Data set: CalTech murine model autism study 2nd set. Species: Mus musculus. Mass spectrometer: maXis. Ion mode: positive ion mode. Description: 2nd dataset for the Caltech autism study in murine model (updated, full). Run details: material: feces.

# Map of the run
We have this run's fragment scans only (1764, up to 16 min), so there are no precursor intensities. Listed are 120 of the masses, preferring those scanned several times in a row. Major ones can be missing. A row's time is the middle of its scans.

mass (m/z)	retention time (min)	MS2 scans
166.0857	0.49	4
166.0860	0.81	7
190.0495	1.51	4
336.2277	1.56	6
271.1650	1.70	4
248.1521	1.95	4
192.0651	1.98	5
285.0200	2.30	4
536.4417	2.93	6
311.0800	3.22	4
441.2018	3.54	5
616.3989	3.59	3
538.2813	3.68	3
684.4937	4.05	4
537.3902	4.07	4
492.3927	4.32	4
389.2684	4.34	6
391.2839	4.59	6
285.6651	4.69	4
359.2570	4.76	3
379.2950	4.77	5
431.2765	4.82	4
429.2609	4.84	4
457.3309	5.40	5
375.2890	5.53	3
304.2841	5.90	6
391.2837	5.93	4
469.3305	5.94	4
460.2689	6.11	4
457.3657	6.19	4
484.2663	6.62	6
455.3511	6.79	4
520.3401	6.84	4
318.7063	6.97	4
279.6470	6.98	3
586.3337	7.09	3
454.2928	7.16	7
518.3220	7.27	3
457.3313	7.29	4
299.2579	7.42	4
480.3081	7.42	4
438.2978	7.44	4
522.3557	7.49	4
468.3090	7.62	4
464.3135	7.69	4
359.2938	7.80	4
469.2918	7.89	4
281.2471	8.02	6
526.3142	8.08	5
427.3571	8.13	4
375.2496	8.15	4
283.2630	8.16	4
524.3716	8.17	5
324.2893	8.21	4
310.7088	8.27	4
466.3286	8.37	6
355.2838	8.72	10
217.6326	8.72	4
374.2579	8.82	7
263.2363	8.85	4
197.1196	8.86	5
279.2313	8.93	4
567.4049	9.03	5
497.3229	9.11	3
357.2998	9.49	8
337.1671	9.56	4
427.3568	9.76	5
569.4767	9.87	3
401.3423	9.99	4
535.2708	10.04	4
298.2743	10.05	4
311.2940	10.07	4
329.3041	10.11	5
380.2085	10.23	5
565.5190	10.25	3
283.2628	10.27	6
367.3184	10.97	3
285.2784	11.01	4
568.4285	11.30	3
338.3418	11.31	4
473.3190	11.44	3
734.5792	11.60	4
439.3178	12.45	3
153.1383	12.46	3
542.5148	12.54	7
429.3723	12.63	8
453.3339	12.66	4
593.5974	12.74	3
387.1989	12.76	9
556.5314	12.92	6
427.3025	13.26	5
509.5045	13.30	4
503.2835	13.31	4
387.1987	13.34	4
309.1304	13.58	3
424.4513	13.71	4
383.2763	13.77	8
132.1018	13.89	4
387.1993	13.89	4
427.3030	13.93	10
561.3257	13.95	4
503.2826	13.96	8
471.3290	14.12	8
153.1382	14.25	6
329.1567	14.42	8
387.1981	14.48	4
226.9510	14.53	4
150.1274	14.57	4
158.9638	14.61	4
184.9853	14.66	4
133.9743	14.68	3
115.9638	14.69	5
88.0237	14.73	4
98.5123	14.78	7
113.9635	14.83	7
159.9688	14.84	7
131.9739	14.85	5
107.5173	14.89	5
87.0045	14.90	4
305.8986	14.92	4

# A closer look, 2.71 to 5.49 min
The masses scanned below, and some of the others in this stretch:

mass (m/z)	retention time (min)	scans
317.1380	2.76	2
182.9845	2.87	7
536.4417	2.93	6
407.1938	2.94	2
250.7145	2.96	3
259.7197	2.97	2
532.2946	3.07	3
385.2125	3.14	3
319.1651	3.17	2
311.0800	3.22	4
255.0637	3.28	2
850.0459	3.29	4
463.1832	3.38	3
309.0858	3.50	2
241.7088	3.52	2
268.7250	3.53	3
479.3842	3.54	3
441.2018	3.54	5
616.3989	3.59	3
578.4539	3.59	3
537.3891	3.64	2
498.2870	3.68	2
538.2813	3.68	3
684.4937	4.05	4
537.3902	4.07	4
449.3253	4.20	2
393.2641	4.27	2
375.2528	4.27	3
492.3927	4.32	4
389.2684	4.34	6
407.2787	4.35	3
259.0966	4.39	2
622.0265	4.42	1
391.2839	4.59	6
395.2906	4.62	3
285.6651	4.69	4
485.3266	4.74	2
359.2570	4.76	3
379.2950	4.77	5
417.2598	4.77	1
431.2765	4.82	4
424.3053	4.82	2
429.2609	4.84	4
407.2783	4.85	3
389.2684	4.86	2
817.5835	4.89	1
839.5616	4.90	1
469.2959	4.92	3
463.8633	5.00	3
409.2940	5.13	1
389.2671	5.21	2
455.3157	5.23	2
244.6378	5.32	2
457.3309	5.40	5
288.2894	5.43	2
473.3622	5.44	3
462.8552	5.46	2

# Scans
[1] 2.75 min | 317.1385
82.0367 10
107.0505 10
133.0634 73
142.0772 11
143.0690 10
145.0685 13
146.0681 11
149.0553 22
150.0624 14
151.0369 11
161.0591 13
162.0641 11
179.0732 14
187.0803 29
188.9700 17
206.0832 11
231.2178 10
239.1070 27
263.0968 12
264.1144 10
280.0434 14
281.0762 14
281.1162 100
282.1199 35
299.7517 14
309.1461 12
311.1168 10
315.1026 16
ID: C18H21O5+; most likely C18H20O5 as [M+H]+. No structure assigned.

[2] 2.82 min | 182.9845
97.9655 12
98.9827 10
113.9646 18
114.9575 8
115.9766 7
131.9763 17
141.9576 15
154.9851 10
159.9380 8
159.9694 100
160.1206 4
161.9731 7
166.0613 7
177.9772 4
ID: Likely inorganic or metal-containing ion.

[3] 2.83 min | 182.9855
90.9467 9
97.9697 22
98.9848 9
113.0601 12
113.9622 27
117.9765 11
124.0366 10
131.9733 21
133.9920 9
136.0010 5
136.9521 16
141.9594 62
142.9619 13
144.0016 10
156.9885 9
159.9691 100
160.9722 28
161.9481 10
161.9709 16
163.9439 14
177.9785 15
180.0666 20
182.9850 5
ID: Likely inorganic or metal-containing ion.

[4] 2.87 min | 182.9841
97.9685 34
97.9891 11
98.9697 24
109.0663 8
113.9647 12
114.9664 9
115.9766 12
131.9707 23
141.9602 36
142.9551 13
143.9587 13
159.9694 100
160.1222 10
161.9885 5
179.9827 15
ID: Likely inorganic or metal-containing ion.

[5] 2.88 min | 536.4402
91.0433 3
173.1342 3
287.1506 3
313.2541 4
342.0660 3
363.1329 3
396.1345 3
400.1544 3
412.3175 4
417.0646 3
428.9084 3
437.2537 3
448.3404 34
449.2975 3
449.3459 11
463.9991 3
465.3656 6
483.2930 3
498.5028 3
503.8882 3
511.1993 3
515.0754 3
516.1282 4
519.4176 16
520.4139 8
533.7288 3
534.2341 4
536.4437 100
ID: Ion formula probably C31H58N3O4+. This scan alone may not settle the call.
Peaks:
412.3175 C22H42N3O4+ (loss of C9H16)
448.3404 C27H46NO4+ (loss of C4H12N2)
519.4176 C31H55N2O4+ (loss of NH3)
520.4139 C30H54N3O4+ (loss of CH4)
536.4437 C31H58N3O4+ precursor

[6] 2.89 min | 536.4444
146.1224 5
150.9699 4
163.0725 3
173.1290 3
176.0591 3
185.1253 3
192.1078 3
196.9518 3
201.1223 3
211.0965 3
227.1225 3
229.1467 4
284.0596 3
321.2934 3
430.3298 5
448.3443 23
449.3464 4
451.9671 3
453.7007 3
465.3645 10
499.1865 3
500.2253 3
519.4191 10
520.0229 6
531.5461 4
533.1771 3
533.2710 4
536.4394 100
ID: Ion formula probably C31H58N3O4+.

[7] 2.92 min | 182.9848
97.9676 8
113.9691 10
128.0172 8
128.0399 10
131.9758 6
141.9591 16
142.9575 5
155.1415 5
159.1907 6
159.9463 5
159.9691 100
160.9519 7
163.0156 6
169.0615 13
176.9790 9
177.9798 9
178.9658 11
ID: Likely inorganic or metal-containing ion. This scan alone may not settle the call.

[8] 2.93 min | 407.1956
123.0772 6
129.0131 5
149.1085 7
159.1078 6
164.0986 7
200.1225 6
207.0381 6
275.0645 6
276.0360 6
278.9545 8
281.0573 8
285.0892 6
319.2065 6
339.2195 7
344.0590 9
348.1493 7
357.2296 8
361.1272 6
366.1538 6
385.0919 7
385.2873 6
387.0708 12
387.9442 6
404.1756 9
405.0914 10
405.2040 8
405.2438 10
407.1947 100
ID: Ion formula probably C22H28N2NaO4+. This ion alone may not settle the call.

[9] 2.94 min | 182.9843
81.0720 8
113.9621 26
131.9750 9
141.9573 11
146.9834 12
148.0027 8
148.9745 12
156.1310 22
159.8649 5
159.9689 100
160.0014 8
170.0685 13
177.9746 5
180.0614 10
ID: Likely inorganic or metal-containing ion. This scan alone may not settle the call.

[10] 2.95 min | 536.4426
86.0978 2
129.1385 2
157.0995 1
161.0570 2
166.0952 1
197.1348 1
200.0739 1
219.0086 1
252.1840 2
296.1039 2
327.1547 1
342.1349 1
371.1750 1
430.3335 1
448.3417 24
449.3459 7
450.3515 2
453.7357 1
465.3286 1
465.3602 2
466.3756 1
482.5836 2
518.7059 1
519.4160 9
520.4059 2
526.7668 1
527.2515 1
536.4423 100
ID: Ion formula probably C31H58N3O4+.
Peaks:
86.0978 C5H12N+
129.1385 C7H17N2+
161.0570 C5H9N2O4+
448.3417 C27H46NO4+ (loss of C4H12N2)
519.4160 C31H55N2O4+ (loss of NH3)
536.4423 C31H58N3O4+ precursor

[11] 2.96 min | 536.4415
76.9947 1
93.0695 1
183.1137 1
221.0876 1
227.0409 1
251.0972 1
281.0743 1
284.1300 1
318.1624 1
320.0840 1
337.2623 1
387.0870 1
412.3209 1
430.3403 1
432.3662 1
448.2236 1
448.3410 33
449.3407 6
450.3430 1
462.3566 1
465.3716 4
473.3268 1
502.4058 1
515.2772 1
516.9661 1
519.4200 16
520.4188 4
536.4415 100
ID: C31H58N3O4+; most likely C31H57N3O4 as [M+H]+. No structure assigned.
Peaks:
412.3209 C22H42N3O4+ (loss of C9H16)
448.3410 C27H46NO4+ (loss of C4H12N2)
449.3407 C26H45N2O4+ (loss of C5H13N)
465.3716 C27H49N2O4+ (loss of C4H9N)
519.4200 C31H55N2O4+ (loss of NH3)
536.4415 C31H58N3O4+ precursor
Candidates for C31H57N3O4 [M+H]+, with the chance of each:
CC(CCC(=O)NCCCNCCCCN)C1CCC2C3C(O)C(O)C4CC(O)CCC4(C)C3CCC12C (in silico): 0.13
Spermidine-CA, CC(CCC(=O)NCCCNCCCCN)C1CCC2C3C(O)CC4CC(O)CCC4(C)C3CC(O)C12C (in silico): 0.03
none of these: 0.84

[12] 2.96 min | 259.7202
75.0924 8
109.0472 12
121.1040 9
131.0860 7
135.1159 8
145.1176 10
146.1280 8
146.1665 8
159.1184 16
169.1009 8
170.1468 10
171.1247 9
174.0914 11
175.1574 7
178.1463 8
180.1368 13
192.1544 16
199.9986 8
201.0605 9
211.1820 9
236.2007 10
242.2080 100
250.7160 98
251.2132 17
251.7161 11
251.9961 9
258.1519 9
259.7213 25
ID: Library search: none. Formula: undetermined.

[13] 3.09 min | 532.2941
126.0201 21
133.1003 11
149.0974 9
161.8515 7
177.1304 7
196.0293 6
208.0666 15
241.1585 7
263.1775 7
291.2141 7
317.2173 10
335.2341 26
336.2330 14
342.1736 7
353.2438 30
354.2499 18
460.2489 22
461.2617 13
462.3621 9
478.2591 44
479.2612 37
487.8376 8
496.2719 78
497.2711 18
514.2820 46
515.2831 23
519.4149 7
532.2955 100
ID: C26H46NO8S+; most likely C26H45NO8S as [M+H]+. No structure assigned.
Peaks:
133.1003 C10H13+
149.0974 C10H13O+
177.1304 C9H21OS+
196.0293 C5H10NO5S+
241.1585 C17H21O+
291.2141 C19H31S+
336.2330 C23H30NO+
342.1736 C17H28NO4S+ (loss of C9H18O4)
354.2499 C16H36NO7+ (loss of C10H10OS)
461.2617 C26H39NO4S+•
496.2719 C26H42NO6S+ (loss of 2 H2O)
514.2820 C26H44NO7S+ (loss of H2O)
532.2955 C26H46NO8S+ precursor

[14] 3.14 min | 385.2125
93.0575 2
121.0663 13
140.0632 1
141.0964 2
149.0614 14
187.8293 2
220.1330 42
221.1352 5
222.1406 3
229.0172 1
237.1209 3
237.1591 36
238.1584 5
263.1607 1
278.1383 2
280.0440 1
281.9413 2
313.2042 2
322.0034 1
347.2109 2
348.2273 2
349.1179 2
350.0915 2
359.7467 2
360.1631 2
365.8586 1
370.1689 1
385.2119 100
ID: Ion formula C22H29N2O4+; adduct and structure open.
Peaks:
121.0663 C8H9O+
220.1330 C13H18NO2+ (loss of C9H11NO2)
237.1591 C13H21N2O2+ (loss of C9H8O2)
238.1584 C17H20N+ (loss of C5H9NO4)
385.2119 C22H29N2O4+ precursor

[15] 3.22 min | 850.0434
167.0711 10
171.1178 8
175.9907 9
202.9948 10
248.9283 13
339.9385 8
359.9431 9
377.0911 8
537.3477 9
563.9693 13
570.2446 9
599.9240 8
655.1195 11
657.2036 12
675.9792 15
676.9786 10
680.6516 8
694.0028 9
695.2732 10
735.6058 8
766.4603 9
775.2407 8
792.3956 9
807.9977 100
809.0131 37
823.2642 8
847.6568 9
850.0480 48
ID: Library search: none. Formula: undetermined. Neutral losses: C3H6 to 807.9977. Small ions: 171.1178 C13H15+.

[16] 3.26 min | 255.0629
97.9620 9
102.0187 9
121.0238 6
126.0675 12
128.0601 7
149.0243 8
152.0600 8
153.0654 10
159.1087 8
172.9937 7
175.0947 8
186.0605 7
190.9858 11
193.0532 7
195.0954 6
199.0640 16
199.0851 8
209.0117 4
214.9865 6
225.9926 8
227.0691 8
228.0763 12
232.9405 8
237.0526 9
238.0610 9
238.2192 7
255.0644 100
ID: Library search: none. Formula: undetermined. Neutral losses: H2O to 237.0526, CO to 227.0691. Small ions: 102.0187 C3H4NO3+.

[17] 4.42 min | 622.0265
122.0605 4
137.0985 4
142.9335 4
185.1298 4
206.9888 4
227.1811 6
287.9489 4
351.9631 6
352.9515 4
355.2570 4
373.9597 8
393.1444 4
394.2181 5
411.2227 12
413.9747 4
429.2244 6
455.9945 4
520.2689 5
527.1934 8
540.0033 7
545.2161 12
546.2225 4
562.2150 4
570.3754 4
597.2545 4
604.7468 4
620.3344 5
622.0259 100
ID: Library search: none. Formula: undetermined.

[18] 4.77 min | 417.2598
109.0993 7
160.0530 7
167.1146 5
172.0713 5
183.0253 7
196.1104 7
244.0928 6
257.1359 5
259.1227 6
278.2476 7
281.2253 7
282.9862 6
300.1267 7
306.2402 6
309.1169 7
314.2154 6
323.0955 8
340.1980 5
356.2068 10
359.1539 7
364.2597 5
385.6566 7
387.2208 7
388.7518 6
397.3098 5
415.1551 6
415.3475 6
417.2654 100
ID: Ion formula probably C23H38NaO5+. This scan alone may not settle the call.

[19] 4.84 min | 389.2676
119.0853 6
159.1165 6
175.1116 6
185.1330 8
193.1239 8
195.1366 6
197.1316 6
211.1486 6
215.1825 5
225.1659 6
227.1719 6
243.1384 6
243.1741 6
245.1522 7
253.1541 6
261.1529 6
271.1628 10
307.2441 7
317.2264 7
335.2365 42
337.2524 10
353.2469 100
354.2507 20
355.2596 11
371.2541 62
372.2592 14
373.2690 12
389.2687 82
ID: Ion formula C24H37O4+; adduct and structure open. Possibly formed in the source.
Peaks:
119.0853 C9H11+
159.1165 C12H15+
175.1116 C12H15O+
185.1330 C14H17+
193.1239 C12H17O2+ (loss of C12H20O2)
197.1316 C15H17+ (loss of C9H20O4)
211.1486 C16H19+ (loss of C8H18O4)
225.1659 C17H21+ (loss of C7H16O4)
243.1384 C16H19O2+ (loss of C8H18O2)
243.1741 C17H23O+ (loss of C7H14O3)
245.1522 C16H21O2+ (loss of C8H16O2)
307.2441 C23H31+
317.2264 C24H29+
335.2365 C24H31O+ (loss of 3 H2O)
353.2469 C24H33O2+ (loss of 2 H2O)
389.2687 C24H37O4+ precursor

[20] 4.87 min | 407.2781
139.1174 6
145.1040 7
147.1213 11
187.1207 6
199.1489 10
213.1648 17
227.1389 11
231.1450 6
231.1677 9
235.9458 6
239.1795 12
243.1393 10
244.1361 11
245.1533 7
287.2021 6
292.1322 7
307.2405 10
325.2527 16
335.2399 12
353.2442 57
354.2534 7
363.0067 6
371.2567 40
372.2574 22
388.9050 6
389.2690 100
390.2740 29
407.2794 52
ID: Likely 3-alpha-7-beta-12-keto, CC(CCC(=O)O)C1CCC2C3C(O)CC4CC(O)CCC4(C)C3CC(=O)C12C or a close isomer (C24H38O5, [M+H]+).
Peaks:
199.1489 C15H19+
213.1648 C16H21+ (loss of C8H18O5)
245.1533 C16H21O2+ (loss of C8H18O3)
287.2021 C19H27O2+ (loss of C5H12O3)
307.2405 C23H31+
325.2527 C23H33O+
335.2399 C24H31O+
371.2567 C24H35O3+ (loss of 2 H2O)
389.2690 C24H37O4+ (loss of H2O)
407.2794 C24H39O5+ precursor
Candidates for C24H38O5 [M+H]+, with the chance of each:
3-alpha-7-beta-12-keto, CC(CCC(=O)O)C1CCC2C3C(O)CC4CC(O)CCC4(C)C3CC(=O)C12C: 0.12
CC(CCC(=O)O)C1CCC2C3C(=O)CC4CC(O)CCC4(C)C3C(O)CC12C: 0.09
3alpha,12beta-Dihydroxy-11-oxo-5beta-cholan-24-oic Acid, CC(CCC(=O)O)C1CCC2C3CCC4CC(O)CCC4(C)C3C(=O)C(O)C12C: 0.08
CC(CCC(=O)O)C1CC(=O)C2C3CCC4CC(O)CCC4(C)C3CC(O)C12C: 0.03
none of these: 0.68

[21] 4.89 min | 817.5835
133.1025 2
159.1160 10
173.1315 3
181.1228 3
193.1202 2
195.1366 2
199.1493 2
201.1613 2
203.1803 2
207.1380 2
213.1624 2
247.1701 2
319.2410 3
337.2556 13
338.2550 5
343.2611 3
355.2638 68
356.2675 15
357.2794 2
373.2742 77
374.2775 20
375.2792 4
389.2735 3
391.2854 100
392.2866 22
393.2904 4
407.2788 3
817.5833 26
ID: Ion formula C48H81O10+; adduct and structure open.
Peaks:
159.1160 C12H15+
337.2556 C24H33O+
355.2638 C24H35O2+
373.2742 C24H37O3+
391.2854 C24H39O4+
817.5833 C48H81O10+ precursor

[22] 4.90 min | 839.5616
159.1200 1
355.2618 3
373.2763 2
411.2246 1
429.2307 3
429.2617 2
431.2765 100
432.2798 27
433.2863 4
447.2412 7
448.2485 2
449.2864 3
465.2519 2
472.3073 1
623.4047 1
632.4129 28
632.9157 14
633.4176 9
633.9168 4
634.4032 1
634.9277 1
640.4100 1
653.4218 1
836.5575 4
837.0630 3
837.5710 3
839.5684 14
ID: Ion formula C48H80NaO10+; adduct and structure open. Likely class: Steroids and steroid derivatives.
Peaks:
447.2412 C25H35O7+
839.5684 C48H80NaO10+ precursor

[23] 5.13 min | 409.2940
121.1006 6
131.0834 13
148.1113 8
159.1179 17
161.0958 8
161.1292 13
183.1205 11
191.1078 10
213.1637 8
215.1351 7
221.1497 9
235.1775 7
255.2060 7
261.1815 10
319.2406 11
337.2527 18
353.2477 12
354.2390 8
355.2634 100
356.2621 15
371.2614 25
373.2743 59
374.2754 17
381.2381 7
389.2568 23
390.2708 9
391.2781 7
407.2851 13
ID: Ion formula C24H41O5+; adduct and structure open.
Peaks:
121.1006 C9H13+
159.1179 C12H15+
161.0958 C11H13O+
191.1078 C12H15O2+
213.1637 C16H21+
319.2406 C24H31+
337.2527 C24H33O+
355.2634 C24H35O2+ (loss of 3 H2O)
373.2743 C24H37O3+ (loss of 2 H2O)
Candidates for C24H40O5 [M+H]+, with the chance of each:
cholic acid, CC(CCC(=O)O)C1CCC2C3C(O)CC4CC(O)CCC4(C)C3CC(O)C12C: 0.10
Muricholic acid, CC(CCC(=O)O)C1CCC2C3C(O)C(O)C4CC(O)CCC4(C)C3CCC12C: 0.07
none of these: 0.83

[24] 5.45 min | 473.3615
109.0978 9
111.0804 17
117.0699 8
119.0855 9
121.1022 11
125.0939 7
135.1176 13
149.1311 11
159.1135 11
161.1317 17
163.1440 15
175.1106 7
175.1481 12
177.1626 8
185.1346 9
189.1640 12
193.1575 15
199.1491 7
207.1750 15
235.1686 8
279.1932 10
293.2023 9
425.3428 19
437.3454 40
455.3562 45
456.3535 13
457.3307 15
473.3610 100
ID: Ion formula C30H49O4+; adduct and structure open.
Peaks:
111.0804 C7H11O+
117.0699 C9H9+
119.0855 C9H11+
121.1022 C9H13+
135.1176 C10H15+
161.1317 C12H17+
175.1481 C13H19+
189.1640 C14H21+
193.1575 C13H21O+
199.1491 C15H19+
207.1750 C14H23O+
235.1686 C15H23O2+
425.3428 C29H45O2+ (loss of CH4O2)
437.3454 C30H45O2+ (loss of 2 H2O)
455.3562 C30H47O3+ (loss of H2O)
457.3307 C29H45O4+ (loss of CH4)
473.3610 C30H49O4+ precursor
Candidates for C30H48O4 [M+H]+, with the chance of each:
CC1(C)CCC23COC4(C=CC5C6(C)CCC(O)C(C)(CO)C6CCC5(C)C4(C)CC2O)C3C1: 0.07
CC1(C)CCC2(CO)CCC3(C)C(=CC(=O)C4C5(C)CCC(O)C(C)(CO)C5CCC43C)C2C1: 0.04
none of these: 0.89

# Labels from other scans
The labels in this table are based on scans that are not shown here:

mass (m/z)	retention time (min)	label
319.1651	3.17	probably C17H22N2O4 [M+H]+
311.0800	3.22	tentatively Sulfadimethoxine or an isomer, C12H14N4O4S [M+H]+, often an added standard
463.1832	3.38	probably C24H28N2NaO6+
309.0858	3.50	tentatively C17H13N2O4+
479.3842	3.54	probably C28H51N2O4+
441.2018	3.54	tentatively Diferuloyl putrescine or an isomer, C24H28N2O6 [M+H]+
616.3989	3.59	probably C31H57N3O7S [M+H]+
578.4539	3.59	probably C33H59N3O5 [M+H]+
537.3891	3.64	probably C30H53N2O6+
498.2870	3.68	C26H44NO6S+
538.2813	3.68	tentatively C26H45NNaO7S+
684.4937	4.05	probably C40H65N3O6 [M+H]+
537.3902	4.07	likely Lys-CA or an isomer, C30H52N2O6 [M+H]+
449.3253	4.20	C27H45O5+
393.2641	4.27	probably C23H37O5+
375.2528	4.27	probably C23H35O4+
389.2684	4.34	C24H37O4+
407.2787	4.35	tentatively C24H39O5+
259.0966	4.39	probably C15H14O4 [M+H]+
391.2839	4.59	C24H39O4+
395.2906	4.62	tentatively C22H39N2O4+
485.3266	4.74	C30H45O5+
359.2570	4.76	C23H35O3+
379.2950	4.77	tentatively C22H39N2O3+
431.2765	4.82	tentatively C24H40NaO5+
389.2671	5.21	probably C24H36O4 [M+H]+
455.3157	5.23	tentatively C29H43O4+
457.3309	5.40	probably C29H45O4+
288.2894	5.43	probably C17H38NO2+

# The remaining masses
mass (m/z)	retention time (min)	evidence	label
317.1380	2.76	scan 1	probably C18H20O5 [M+H]+
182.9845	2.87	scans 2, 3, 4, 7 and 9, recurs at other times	probably an inorganic or metal-containing ion (perhaps background, or a peak's tail)
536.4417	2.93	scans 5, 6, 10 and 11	probably C31H57N3O4 [M+H]+
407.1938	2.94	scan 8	tentatively C22H28N2NaO4+
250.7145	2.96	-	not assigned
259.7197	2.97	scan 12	not assigned
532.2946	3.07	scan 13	probably C26H45NO8S [M+H]+
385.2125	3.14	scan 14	C22H29N2O4+
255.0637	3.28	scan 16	not assigned
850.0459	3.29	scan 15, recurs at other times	not assigned (perhaps background, or a peak's tail)
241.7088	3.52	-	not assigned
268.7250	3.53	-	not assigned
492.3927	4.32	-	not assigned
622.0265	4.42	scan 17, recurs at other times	not assigned (perhaps background, or a peak's tail)
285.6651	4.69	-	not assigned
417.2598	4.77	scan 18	tentatively C23H38NaO5+
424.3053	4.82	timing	probably [M+NH4]+ of the molecule that gives 407.2783 (likely 3-alpha-7-beta-12-keto or an isomer)
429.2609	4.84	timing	probably [M+Na]+ of the molecule that gives 407.2783 (likely 3-alpha-7-beta-12-keto or an isomer)
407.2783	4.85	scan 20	likely 3-alpha-7-beta-12-keto or an isomer, C24H38O5 [M+H]+
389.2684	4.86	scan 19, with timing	probably [M+H-H2O]+ of the molecule that gives 407.2783 (likely 3-alpha-7-beta-12-keto or an isomer)
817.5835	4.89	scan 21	C48H81O10+
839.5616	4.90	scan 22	C48H80NaO10+
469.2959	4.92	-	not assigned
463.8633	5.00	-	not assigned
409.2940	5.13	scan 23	C24H41O5+
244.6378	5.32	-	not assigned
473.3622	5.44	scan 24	C30H49O4+
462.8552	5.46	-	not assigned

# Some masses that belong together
- At 4.85 min, 4 masses probably come from one molecule, likely 3-alpha-7-beta-12-keto or an isomer (C24H38O5): 407.2783 [M+H]+, 429.2609 [M+Na]+, 424.3053 [M+NH4]+ and 389.2684 [M+H-H2O]+.